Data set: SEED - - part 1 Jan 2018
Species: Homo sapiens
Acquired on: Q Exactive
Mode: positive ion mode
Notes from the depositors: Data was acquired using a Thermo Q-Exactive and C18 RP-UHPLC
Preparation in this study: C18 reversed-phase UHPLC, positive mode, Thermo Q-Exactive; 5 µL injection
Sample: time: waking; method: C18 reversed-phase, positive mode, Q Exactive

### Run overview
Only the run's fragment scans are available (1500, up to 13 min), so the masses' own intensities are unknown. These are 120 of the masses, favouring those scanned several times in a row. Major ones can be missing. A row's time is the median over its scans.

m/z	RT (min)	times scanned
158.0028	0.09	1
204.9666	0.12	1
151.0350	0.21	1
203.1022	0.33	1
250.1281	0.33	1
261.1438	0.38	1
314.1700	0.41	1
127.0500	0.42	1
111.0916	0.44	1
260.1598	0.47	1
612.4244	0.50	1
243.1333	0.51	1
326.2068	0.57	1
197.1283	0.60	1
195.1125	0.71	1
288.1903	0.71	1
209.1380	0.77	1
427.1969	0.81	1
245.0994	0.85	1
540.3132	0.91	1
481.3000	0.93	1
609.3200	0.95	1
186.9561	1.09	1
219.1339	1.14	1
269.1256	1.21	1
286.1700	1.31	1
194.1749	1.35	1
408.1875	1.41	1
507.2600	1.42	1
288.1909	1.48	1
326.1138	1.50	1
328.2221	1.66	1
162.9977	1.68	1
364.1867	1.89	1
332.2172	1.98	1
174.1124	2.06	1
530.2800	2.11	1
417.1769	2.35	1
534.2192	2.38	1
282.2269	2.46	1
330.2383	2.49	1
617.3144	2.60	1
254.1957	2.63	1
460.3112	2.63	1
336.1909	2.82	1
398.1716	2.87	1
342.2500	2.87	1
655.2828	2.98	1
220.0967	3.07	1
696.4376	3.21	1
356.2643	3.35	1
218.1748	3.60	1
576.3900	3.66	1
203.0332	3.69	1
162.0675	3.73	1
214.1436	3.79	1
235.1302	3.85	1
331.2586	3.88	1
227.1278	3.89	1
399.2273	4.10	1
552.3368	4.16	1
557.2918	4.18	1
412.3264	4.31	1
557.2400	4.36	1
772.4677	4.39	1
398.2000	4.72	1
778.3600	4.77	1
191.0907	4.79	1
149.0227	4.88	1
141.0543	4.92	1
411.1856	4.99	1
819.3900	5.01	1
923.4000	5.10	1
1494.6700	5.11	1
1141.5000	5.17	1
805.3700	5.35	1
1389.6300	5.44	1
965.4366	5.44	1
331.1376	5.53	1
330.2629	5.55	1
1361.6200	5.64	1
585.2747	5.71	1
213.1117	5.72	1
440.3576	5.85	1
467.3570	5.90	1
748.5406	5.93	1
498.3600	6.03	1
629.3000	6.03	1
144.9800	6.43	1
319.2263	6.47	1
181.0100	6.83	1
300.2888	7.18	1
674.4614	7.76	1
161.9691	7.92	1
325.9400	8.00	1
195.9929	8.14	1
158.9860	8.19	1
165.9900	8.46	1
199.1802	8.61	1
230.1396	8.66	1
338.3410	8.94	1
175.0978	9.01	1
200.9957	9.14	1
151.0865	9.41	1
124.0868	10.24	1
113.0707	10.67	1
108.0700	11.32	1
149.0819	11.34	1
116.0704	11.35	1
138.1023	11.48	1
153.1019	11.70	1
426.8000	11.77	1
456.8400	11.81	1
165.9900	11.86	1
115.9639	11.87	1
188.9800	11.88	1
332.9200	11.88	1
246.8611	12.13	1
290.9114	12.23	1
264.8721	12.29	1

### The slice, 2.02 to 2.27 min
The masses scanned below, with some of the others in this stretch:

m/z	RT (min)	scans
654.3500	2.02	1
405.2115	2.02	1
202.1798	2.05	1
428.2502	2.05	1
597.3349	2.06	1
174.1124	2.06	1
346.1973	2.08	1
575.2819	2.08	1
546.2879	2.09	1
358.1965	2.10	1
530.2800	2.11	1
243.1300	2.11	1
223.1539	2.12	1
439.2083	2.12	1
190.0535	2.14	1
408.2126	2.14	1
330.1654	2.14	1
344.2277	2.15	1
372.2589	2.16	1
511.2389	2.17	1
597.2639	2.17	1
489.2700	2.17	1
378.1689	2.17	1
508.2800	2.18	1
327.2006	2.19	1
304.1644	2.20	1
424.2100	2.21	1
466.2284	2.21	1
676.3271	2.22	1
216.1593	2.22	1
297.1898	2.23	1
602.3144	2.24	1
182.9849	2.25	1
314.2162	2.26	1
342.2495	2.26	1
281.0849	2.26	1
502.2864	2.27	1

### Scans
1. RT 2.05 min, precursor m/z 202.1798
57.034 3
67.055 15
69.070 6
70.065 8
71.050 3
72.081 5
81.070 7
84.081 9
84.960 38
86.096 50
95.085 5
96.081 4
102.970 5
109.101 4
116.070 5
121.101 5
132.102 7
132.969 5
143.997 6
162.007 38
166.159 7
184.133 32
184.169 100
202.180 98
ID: Ion formula C11H24NO2+; adduct and structure open.
Fragment ions: 67.055: C5H7+ | 69.070: C5H9+ | 70.065: C4H8N+ | 72.081: C4H10N+ | 81.070: C6H9+ | 84.081: C5H10N+ | 86.096: C5H12N+ | 95.085: C7H11+ | 109.101: C8H13+ | 116.070: C5H10NO2+ | 121.101: C9H13+ | 132.102: C6H14NO2+ | 166.159: C11H20N+ | 184.169: C11H22NO+ | 202.180: C11H24NO2+ (precursor)

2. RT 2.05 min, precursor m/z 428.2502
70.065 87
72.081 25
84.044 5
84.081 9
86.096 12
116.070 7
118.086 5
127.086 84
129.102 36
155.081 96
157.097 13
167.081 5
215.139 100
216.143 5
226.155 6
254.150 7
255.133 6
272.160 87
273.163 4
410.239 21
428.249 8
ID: Likely formula C19H33N5O6 ([M+H]+, ion C19H34N5O6+).
Fragment ions: 70.065: C4H8N+ | 72.081: C4H10N+ | 84.044: C4H6NO+ | 84.081: C5H10N+ | 86.096: C5H12N+ | 116.070: C5H10NO2+ | 118.086: C5H12NO2+ | 127.086: C6H11N2O+ | 129.102: C6H13N2O+ | 155.081: C7H11N2O2+ | 157.097: C7H13N2O2+ | 167.081: C8H11N2O2+ | 215.139: C10H19N2O3+ | 226.155: C11H20N3O2+ | 254.150: C12H20N3O3+ | 255.133: C12H19N2O4+ | 272.160: C12H22N3O4+ | 410.239: C19H32N5O5+ | 428.249: C19H34N5O6+ (precursor)
Chance of each structure for C19H33N5O6 [M+H]+: CC(C)C(NC(=O)C1CCCN1C(=O)CNC(=O)C(NC(=O)CN)C(C)C)C(=O)O (in silico) 0.19 | none of these 0.81

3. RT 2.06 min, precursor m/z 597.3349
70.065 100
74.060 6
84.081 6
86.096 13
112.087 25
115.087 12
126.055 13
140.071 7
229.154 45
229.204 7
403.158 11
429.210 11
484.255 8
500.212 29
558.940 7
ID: Low-mass fragments fit 140.071 C7H10NO2+, 126.055 C6H8NO2+, 115.087 C5H11N2O+, 112.087 C5H10N3+, 86.096 C5H12N+, 84.081 C5H10N+, 74.060 C3H8NO+, 70.065 C4H8N+.

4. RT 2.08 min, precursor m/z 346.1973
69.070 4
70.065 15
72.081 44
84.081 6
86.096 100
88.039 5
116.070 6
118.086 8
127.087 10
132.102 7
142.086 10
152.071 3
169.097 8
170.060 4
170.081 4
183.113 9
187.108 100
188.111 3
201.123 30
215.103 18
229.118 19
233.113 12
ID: Likely formula C15H27N3O6 ([M+H]+, ion C15H28N3O6+). Likely class: Polypeptides.
Fragment ions: 69.070: C5H9+ | 70.065: C4H8N+ | 72.081: C4H10N+ | 84.081: C5H10N+ | 86.096: C5H12N+ | 88.039: C3H6NO2+ | 116.070: C5H10NO2+ | 118.086: C5H12NO2+ | 127.087: C6H11N2O+ | 132.102: C6H14NO2+ | 142.086: C7H12NO2+ | 169.097: C8H13N2O2+ | 183.113: C9H15N2O2+ | 187.108: C8H15N2O3+ | 201.123: C9H17N2O3+ | 215.103: C9H15N2O4+ | 229.118: C10H17N2O4+ | 233.113: C9H17N2O5+
Chance of each structure for C15H27N3O6 [M+H]+: Val-Asp-Ile, CCC(C)C(NC(=O)C(CC(=O)O)NC(=O)C(N)C(C)C)C(=O)O 0.09 | Val-Asp-Leu, CC(C)CC(NC(=O)C(CC(=O)O)NC(=O)C(N)C(C)C)C(=O)O 0.07 | none of these 0.84

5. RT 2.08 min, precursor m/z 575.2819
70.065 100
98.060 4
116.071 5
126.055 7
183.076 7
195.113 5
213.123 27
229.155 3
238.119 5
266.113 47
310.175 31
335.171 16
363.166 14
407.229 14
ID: Likely formula C27H38N6O8 ([M+H]+, ion C27H39N6O8+).
Fragment ions: 70.065: C4H8N+ | 116.071: C5H10NO2+ | 126.055: C6H8NO2+ | 183.076: C8H11N2O3+ | 195.113: C10H15N2O2+ | 213.123: C10H17N2O3+ | 238.119: C11H16N3O3+ | 266.113: C12H16N3O4+ | 310.175: C15H24N3O4+ | 363.166: C17H23N4O5+ | 407.229: C20H31N4O5+
Chance of each structure for C27H38N6O8 [M+H]+: O=C1CCC(C(=O)NCC(=O)N2CCCC2C(=O)N2CCCC2C(=O)N2CCCC2C(=O)N2CCCC2C(=O)O)N1 (in silico) 0.19 | none of these 0.81

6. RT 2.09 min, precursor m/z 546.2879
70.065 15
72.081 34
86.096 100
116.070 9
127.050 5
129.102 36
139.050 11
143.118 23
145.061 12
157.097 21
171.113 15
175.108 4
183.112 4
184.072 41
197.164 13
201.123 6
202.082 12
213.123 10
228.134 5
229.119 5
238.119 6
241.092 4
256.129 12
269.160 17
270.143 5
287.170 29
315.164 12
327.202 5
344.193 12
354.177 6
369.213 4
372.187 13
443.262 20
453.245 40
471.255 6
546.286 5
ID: Low-mass fragments fit 171.113 C8H15N2O2+, 157.097 C7H13N2O2+, 145.061 C5H9N2O3+, 143.118 C7H15N2O+, 139.050 C6H7N2O2+, 129.102 C6H13N2O+, 127.050 C5H7N2O2+, 116.070 C5H10NO2+, 86.096 C5H12N+, 72.081 C4H10N+, 70.065 C4H8N+.

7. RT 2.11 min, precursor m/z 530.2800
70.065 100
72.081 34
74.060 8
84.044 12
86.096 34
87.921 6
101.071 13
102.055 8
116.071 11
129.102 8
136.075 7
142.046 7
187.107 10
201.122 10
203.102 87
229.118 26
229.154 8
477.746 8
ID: Low-mass fragments fit 129.102 C6H13N2O+, 116.071 C5H10NO2+, 102.055 C4H8NO2+, 101.071 C4H9N2O+, 86.096 C5H12N+, 84.044 C4H6NO+, 74.060 C3H8NO+, 72.081 C4H10N+, 70.065 C4H8N+.

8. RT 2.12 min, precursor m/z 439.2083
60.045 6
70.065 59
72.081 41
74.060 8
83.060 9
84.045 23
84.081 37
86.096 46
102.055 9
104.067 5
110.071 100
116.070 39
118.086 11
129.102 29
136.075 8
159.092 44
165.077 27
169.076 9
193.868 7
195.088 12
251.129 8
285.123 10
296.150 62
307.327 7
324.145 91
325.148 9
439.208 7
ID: [M+H]+ of C22H26N6O4; probably NC(Cc1cnc[nH]1)C(=O)NC(Cc1c[nH]c2ccccc12)C(=O)N1CCCC1C(=O)O or a near isomer. Likely class: Carboxylic acids and derivatives.
Fragment ions: 60.045: C2H6NO+ | 70.065: C4H8N+ | 72.081: C4H10N+ | 74.060: C3H8NO+ | 83.060: C4H7N2+ | 84.045: C4H6NO+ | 84.081: C5H10N+ | 86.096: C5H12N+ | 102.055: C4H8NO2+ | 110.071: C5H8N3+ | 116.070: C5H10NO2+ | 118.086: C5H12NO2+ | 129.102: C6H13N2O+ | 136.075: C8H10NO+ | 159.092: C10H11N2+ | 165.077: C7H9N4O+ | 169.076: C11H9N2+ | 195.088: C8H11N4O2+ | 251.129: C15H15N4+ | 285.123: C16H17N2O3+ | 296.150: C16H18N5O+ | 324.145: C17H18N5O2+ | 439.208: C22H27N6O4+ (precursor)

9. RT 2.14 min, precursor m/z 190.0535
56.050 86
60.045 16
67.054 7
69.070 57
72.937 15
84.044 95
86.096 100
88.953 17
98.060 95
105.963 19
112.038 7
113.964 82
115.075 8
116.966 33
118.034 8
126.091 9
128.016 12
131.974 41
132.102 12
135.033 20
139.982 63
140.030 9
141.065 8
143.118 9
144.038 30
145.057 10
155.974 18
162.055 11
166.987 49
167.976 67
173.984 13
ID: Ranked ion formulas (unconfirmed): C7H12NO3S+ 0.16. Low-mass fragments fit 115.075 C6H11O2+, 98.060 C5H8NO+, 86.096 C5H12N+, 84.044 C4H6NO+, 69.070 C5H9+, 67.054 C5H7+, 60.045 C2H6NO+, 56.050 C3H6N+.

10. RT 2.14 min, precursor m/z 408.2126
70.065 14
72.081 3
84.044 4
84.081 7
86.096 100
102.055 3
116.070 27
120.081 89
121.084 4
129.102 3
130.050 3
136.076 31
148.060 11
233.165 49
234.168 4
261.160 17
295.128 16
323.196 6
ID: Likely formula C20H29N3O6 ([M+H]+, ion C20H30N3O6+).
Fragment ions: 70.065: C4H8N+ | 84.044: C4H6NO+ | 84.081: C5H10N+ | 86.096: C5H12N+ | 116.070: C5H10NO2+ | 120.081: C8H10N+ | 136.076: C8H10NO+ | 148.060: C5H10NO4+ | 233.165: C14H21N2O+ | 261.160: C15H21N2O2+ | 295.128: C14H19N2O5+ | 323.196: C17H27N2O4+
Chance of each structure for C20H29N3O6 [M+H]+: Leu-Phe-Glu, CC(C)CC(N)C(=O)NC(Cc1ccccc1)C(=O)NC(CCC(=O)O)C(=O)O 0.28 | Ile-Phe-Glu, CCC(C)C(N)C(=O)NC(Cc1ccccc1)C(=O)NC(CCC(=O)O)C(=O)O 0.17 | none of these 0.55

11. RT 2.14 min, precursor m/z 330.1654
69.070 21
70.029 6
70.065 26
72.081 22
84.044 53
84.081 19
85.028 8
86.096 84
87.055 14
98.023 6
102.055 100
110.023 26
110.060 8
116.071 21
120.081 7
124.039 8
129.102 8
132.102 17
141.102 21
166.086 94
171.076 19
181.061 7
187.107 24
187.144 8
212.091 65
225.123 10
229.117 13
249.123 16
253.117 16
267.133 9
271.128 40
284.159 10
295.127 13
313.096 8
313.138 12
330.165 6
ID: Likely formula C14H23N3O6 ([M+H]+, ion C14H24N3O6+).
Fragment ions: 69.070: C5H9+ | 70.029: C3H4NO+ | 70.065: C4H8N+ | 72.081: C4H10N+ | 84.044: C4H6NO+ | 84.081: C5H10N+ | 85.028: C4H5O2+ | 86.096: C5H12N+ | 87.055: C3H7N2O+ | 98.023: C4H4NO2+ | 102.055: C4H8NO2+ | 110.023: C5H4NO2+ | 110.060: C6H8NO+ | 116.071: C5H10NO2+ | 120.081: C8H10N+ | 124.039: C6H6NO2+ | 129.102: C6H13N2O+ | 132.102: C6H14NO2+ | 141.102: C7H13N2O+ | 166.086: C9H12NO2+ | 171.076: C7H11N2O3+ | 181.061: C8H9N2O3+ | 187.107: C8H15N2O3+ | 187.144: C9H19N2O2+ | 212.091: C10H14NO4+ | 225.123: C11H17N2O3+ | 229.117: C10H17N2O4+ | 249.123: C13H17N2O3+ | 253.117: C12H17N2O4+ | 267.133: C13H19N2O4+ | 271.128: C12H19N2O5+ | 284.159: C13H22N3O4+ | 313.138: C14H21N2O6+ | 330.165: C14H24N3O6+ (precursor)

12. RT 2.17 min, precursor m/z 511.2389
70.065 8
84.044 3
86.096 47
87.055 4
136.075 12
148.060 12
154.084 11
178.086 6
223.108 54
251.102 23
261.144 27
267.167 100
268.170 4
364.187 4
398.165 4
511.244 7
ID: Ion formula probably C23H35N4O9+.
Fragment ions: 70.065: C4H8N+ | 86.096: C5H12N+ | 136.075: C8H10NO+ | 148.060: C5H10NO4+ | 178.086: C10H12NO2+ | 223.108: C11H15N2O3+ | 251.102: C12H15N2O4+ | 261.144: C11H21N2O5+ | 511.244: C23H35N4O9+ (precursor)

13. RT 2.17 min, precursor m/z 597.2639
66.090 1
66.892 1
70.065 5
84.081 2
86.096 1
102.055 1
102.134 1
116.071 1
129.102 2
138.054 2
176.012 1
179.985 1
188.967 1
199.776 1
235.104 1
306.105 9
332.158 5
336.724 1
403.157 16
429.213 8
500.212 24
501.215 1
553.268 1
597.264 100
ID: Likely formula C27H38N6O8 ([M+Na]+, ion C27H38N6NaO8+).
Fragment ions: 70.065: C4H8N+ | 84.081: C5H10N+ | 86.096: C5H12N+ | 102.055: C4H8NO2+ | 116.071: C5H10NO2+ | 129.102: C6H13N2O+ | 332.158: C15H23N3NaO4+ | 429.213: C22H29N4O5+ | 597.264: C27H38N6NaO8+ (precursor)
Chance of each structure for C27H38N6O8 [M+Na]+: O=C1CCC(C(=O)NCC(=O)N2CCCC2C(=O)N2CCCC2C(=O)N2CCCC2C(=O)N2CCCC2C(=O)O)N1 (in silico) 0.16 | none of these 0.84

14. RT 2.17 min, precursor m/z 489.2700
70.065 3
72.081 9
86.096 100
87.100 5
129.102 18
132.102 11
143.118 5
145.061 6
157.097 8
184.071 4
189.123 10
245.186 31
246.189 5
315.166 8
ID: Ion formula probably C25H37N4O6+. The call may need more than this one scan.
Fragment ions: 72.081: C4H10N+ | 86.096: C5H12N+ | 129.102: C6H13N2O+ | 132.102: C6H14NO2+ | 143.118: C7H15N2O+ | 145.061: C5H9N2O3+ | 157.097: C7H13N2O2+ | 184.071: C7H10N3O3+ | 189.123: C8H17N2O3+ | 245.186: C12H25N2O3+ | 315.166: C13H23N4O5+

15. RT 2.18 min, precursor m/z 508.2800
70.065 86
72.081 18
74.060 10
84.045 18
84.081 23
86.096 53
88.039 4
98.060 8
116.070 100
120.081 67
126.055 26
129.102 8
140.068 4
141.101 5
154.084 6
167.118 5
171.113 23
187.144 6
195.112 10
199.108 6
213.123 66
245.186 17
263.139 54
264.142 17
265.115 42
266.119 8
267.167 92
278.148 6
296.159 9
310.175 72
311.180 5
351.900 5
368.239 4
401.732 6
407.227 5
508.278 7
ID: Low-mass fragments fit 171.113 C8H15N2O2+, 167.118 C9H15N2O+, 129.102 C6H13N2O+, 126.055 C6H8NO2+, 120.081 C8H10N+, 116.070 C5H10NO2+, 98.060 C5H8NO+, 86.096 C5H12N+, 84.081 C5H10N+, 84.045 C4H6NO+, 74.060 C3H8NO+, 72.081 C4H10N+, 70.065 C4H8N+.

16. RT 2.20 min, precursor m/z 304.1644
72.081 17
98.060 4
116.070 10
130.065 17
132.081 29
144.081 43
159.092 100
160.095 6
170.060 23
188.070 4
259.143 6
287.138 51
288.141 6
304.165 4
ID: Tentatively tryptophylvaline, CC(C)C(NC(=O)C(N)Cc1c[nH]c2ccccc12)C(=O)O or a related isomer (C16H21N3O3, [M+H]+).
Fragment ions: 72.081: C4H10N+ | 98.060: C5H8NO+ | 116.070: C5H10NO2+ | 130.065: C9H8N+ | 132.081: C9H10N+ | 144.081: C10H10N+ | 159.092: C10H11N2+ | 170.060: C11H8NO+ | 188.070: C11H10NO2+ | 259.143: C15H19N2O2+ | 287.138: C16H19N2O3+ | 304.165: C16H22N3O3+ (precursor)

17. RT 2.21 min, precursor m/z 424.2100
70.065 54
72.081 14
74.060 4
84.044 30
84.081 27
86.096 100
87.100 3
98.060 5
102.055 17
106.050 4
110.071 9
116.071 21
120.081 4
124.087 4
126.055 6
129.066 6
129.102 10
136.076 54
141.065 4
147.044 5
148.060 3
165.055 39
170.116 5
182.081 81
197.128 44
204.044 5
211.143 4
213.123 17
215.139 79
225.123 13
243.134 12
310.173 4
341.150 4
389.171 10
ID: Ranked ion formulas (unconfirmed): C17H34N3O7S+ 0.09. Low-mass fragments fit 136.076 C8H10NO+, 129.102 C6H13N2O+, 129.066 C5H9N2O2+, 126.055 C6H8NO2+, 116.071 C5H10NO2+, 110.071 C5H8N3+, 102.055 C4H8NO2+, 86.096 C5H12N+, 84.081 C5H10N+, 84.044 C4H6NO+, 72.081 C4H10N+, 70.065 C4H8N+.

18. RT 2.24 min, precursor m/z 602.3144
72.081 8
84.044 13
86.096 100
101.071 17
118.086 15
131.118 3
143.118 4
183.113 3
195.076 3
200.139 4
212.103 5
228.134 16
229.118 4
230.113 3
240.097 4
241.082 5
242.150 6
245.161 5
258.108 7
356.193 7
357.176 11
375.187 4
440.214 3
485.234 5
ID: Low-mass fragments fit 118.086 C5H12NO2+, 101.071 C4H9N2O+, 86.096 C5H12N+, 84.044 C4H6NO+, 72.081 C4H10N+.

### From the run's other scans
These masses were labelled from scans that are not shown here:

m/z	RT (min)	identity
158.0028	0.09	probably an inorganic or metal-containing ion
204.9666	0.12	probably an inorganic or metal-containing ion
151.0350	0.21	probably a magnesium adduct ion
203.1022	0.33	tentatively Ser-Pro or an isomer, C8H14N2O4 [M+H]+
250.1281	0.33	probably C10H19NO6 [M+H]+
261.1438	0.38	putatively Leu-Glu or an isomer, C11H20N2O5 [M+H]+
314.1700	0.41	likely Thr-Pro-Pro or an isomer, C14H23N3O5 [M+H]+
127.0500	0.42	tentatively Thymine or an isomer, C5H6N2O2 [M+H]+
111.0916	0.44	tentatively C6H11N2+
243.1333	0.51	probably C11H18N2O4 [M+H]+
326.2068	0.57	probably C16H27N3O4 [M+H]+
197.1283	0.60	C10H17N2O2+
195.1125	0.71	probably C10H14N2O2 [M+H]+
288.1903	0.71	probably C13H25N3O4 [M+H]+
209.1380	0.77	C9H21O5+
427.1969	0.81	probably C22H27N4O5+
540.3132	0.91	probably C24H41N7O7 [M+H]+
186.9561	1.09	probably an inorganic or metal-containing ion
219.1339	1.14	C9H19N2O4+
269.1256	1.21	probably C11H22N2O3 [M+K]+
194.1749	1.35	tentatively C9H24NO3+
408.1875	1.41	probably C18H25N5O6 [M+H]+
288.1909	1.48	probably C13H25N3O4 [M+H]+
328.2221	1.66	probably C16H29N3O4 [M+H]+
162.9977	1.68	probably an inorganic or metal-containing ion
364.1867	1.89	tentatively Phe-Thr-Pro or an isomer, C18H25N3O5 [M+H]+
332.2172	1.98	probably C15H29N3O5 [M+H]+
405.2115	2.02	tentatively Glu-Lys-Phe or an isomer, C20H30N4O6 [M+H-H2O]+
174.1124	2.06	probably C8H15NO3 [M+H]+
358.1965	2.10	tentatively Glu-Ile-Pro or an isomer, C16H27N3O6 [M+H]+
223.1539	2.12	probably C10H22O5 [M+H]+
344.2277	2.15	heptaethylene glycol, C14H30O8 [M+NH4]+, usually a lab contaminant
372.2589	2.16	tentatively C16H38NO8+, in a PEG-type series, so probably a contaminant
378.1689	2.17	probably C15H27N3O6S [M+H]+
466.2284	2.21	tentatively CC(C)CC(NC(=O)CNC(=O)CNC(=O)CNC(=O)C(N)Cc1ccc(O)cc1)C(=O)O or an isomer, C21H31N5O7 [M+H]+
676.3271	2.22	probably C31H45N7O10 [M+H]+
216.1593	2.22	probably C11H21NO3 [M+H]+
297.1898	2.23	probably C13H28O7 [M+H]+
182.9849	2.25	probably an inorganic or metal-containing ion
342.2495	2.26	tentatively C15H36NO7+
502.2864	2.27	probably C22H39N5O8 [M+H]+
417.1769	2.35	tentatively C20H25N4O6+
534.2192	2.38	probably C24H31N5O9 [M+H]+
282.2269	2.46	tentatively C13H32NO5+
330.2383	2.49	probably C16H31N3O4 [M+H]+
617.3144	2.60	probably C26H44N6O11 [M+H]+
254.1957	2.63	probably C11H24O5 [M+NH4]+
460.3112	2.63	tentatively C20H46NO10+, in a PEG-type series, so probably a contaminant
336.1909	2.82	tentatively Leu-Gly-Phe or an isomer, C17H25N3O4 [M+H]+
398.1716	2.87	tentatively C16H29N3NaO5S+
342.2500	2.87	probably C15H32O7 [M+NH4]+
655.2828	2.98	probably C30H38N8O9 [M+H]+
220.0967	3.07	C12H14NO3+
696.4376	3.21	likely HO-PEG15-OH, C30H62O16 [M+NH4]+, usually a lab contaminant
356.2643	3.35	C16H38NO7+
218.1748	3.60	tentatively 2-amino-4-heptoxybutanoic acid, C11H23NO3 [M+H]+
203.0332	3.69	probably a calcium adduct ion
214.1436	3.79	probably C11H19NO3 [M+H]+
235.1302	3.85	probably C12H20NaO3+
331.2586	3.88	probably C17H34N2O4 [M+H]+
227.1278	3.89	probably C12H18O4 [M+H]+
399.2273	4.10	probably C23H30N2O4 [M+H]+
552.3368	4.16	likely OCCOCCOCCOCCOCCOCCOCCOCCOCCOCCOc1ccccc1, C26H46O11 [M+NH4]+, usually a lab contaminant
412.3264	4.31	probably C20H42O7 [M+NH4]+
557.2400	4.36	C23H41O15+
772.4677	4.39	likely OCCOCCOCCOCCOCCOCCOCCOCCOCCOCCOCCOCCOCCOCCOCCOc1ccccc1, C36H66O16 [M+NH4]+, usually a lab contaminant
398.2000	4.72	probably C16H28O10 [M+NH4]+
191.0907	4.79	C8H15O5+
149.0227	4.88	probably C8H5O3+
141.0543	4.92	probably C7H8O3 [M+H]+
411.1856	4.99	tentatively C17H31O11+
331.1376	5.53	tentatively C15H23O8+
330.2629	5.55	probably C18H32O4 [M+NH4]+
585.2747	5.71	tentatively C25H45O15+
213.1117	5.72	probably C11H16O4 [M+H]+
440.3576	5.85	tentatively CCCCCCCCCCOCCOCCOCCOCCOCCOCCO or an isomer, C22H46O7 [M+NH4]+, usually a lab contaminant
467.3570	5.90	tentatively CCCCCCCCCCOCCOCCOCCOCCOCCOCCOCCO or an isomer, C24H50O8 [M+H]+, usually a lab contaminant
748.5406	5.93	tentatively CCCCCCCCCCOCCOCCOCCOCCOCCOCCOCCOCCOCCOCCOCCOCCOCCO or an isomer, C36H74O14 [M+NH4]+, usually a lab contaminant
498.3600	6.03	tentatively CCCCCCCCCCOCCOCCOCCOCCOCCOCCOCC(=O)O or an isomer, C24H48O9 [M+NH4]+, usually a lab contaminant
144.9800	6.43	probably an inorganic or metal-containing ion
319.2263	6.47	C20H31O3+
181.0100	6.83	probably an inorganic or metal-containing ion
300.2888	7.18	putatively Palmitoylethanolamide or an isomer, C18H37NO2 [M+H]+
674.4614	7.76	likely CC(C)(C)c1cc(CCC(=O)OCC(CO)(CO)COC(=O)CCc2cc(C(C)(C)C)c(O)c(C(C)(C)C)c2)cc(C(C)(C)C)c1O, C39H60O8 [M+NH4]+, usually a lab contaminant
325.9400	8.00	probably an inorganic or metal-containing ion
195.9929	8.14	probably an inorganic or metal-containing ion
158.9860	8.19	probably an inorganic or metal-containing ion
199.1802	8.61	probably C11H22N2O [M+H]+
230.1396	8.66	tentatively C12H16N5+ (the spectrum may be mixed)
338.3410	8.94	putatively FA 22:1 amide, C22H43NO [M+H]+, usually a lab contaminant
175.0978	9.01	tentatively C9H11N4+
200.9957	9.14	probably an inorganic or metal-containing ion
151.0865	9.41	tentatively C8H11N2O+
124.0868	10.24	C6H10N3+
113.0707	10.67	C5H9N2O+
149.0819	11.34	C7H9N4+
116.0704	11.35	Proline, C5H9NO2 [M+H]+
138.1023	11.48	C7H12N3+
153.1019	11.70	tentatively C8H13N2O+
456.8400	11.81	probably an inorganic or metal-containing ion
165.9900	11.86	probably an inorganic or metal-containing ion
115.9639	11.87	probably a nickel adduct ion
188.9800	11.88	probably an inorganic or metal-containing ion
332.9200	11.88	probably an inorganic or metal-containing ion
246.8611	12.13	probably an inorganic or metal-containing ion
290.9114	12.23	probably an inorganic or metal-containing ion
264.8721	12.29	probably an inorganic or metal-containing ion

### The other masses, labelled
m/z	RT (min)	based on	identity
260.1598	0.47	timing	probably [M+NH4]+ of the molecule that gives 243.1333 (C11H18N2O4)
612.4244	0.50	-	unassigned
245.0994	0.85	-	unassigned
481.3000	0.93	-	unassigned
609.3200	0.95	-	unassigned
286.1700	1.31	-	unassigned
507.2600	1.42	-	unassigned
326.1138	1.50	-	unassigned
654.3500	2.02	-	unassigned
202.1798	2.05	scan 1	C11H24NO2+
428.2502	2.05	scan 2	probably C19H33N5O6 [M+H]+
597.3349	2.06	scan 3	unassigned
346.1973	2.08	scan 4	probably C15H27N3O6 [M+H]+
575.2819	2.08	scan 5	probably C27H38N6O8 [M+H]+
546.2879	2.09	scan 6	unassigned
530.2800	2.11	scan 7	unassigned
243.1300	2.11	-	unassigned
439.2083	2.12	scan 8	likely NC(Cc1cnc[nH]1)C(=O)NC(Cc1c[nH]c2ccccc12)C(=O)N1CCCC1C(=O)O or an isomer, C22H26N6O4 [M+H]+
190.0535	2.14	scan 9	unassigned
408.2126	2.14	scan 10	probably C20H29N3O6 [M+H]+
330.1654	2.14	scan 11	probably C14H23N3O6 [M+H]+
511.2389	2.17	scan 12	tentatively C23H35N4O9+
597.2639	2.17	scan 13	probably C27H38N6O8 [M+Na]+
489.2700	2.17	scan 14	tentatively C25H37N4O6+
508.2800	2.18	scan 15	unassigned
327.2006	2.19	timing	probably [M+H]+ of the molecule that gives 344.2277 (heptaethylene glycol), usually a lab contaminant
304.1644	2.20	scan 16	tentatively tryptophylvaline or an isomer, C16H21N3O3 [M+H]+
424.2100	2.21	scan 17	unassigned
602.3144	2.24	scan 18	unassigned
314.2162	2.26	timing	probably [M+NH4]+ of the molecule that gives 297.1898 (C13H28O7)
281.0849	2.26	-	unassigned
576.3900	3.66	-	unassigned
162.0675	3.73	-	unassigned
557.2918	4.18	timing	probably [M+Na]+ of the molecule that gives 552.3368 (likely OCCOCCOCCOCCOCCOCCOCCOCCOCCOCCOc1ccccc1), usually a lab contaminant
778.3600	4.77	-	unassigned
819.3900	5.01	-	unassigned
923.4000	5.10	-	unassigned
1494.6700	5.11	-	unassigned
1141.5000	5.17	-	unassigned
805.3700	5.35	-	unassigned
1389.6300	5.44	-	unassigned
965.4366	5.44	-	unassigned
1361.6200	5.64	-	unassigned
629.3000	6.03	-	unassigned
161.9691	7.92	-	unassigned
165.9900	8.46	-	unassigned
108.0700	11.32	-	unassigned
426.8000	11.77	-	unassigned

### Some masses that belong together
- At 0.51 min, 2 masses probably come from one molecule, C11H18N2O4: 243.1333 [M+H]+ and 260.1598 [M+NH4]+.
- At 2.15 min, 2 masses probably come from one molecule, heptaethylene glycol (C14H30O8), usually a lab contaminant: 344.2277 [M+NH4]+ and 327.2006 [M+H]+.
- At 2.23 min, 2 masses probably come from one molecule, C13H28O7: 297.1898 [M+H]+ and 314.2162 [M+NH4]+.
- At 4.16 min, 2 masses probably come from one molecule, likely OCCOCCOCCOCCOCCOCCOCCOCCOCCOCCOc1ccccc1 (C26H46O11), usually a lab contaminant: 552.3368 [M+NH4]+ and 557.2918 [M+Na]+.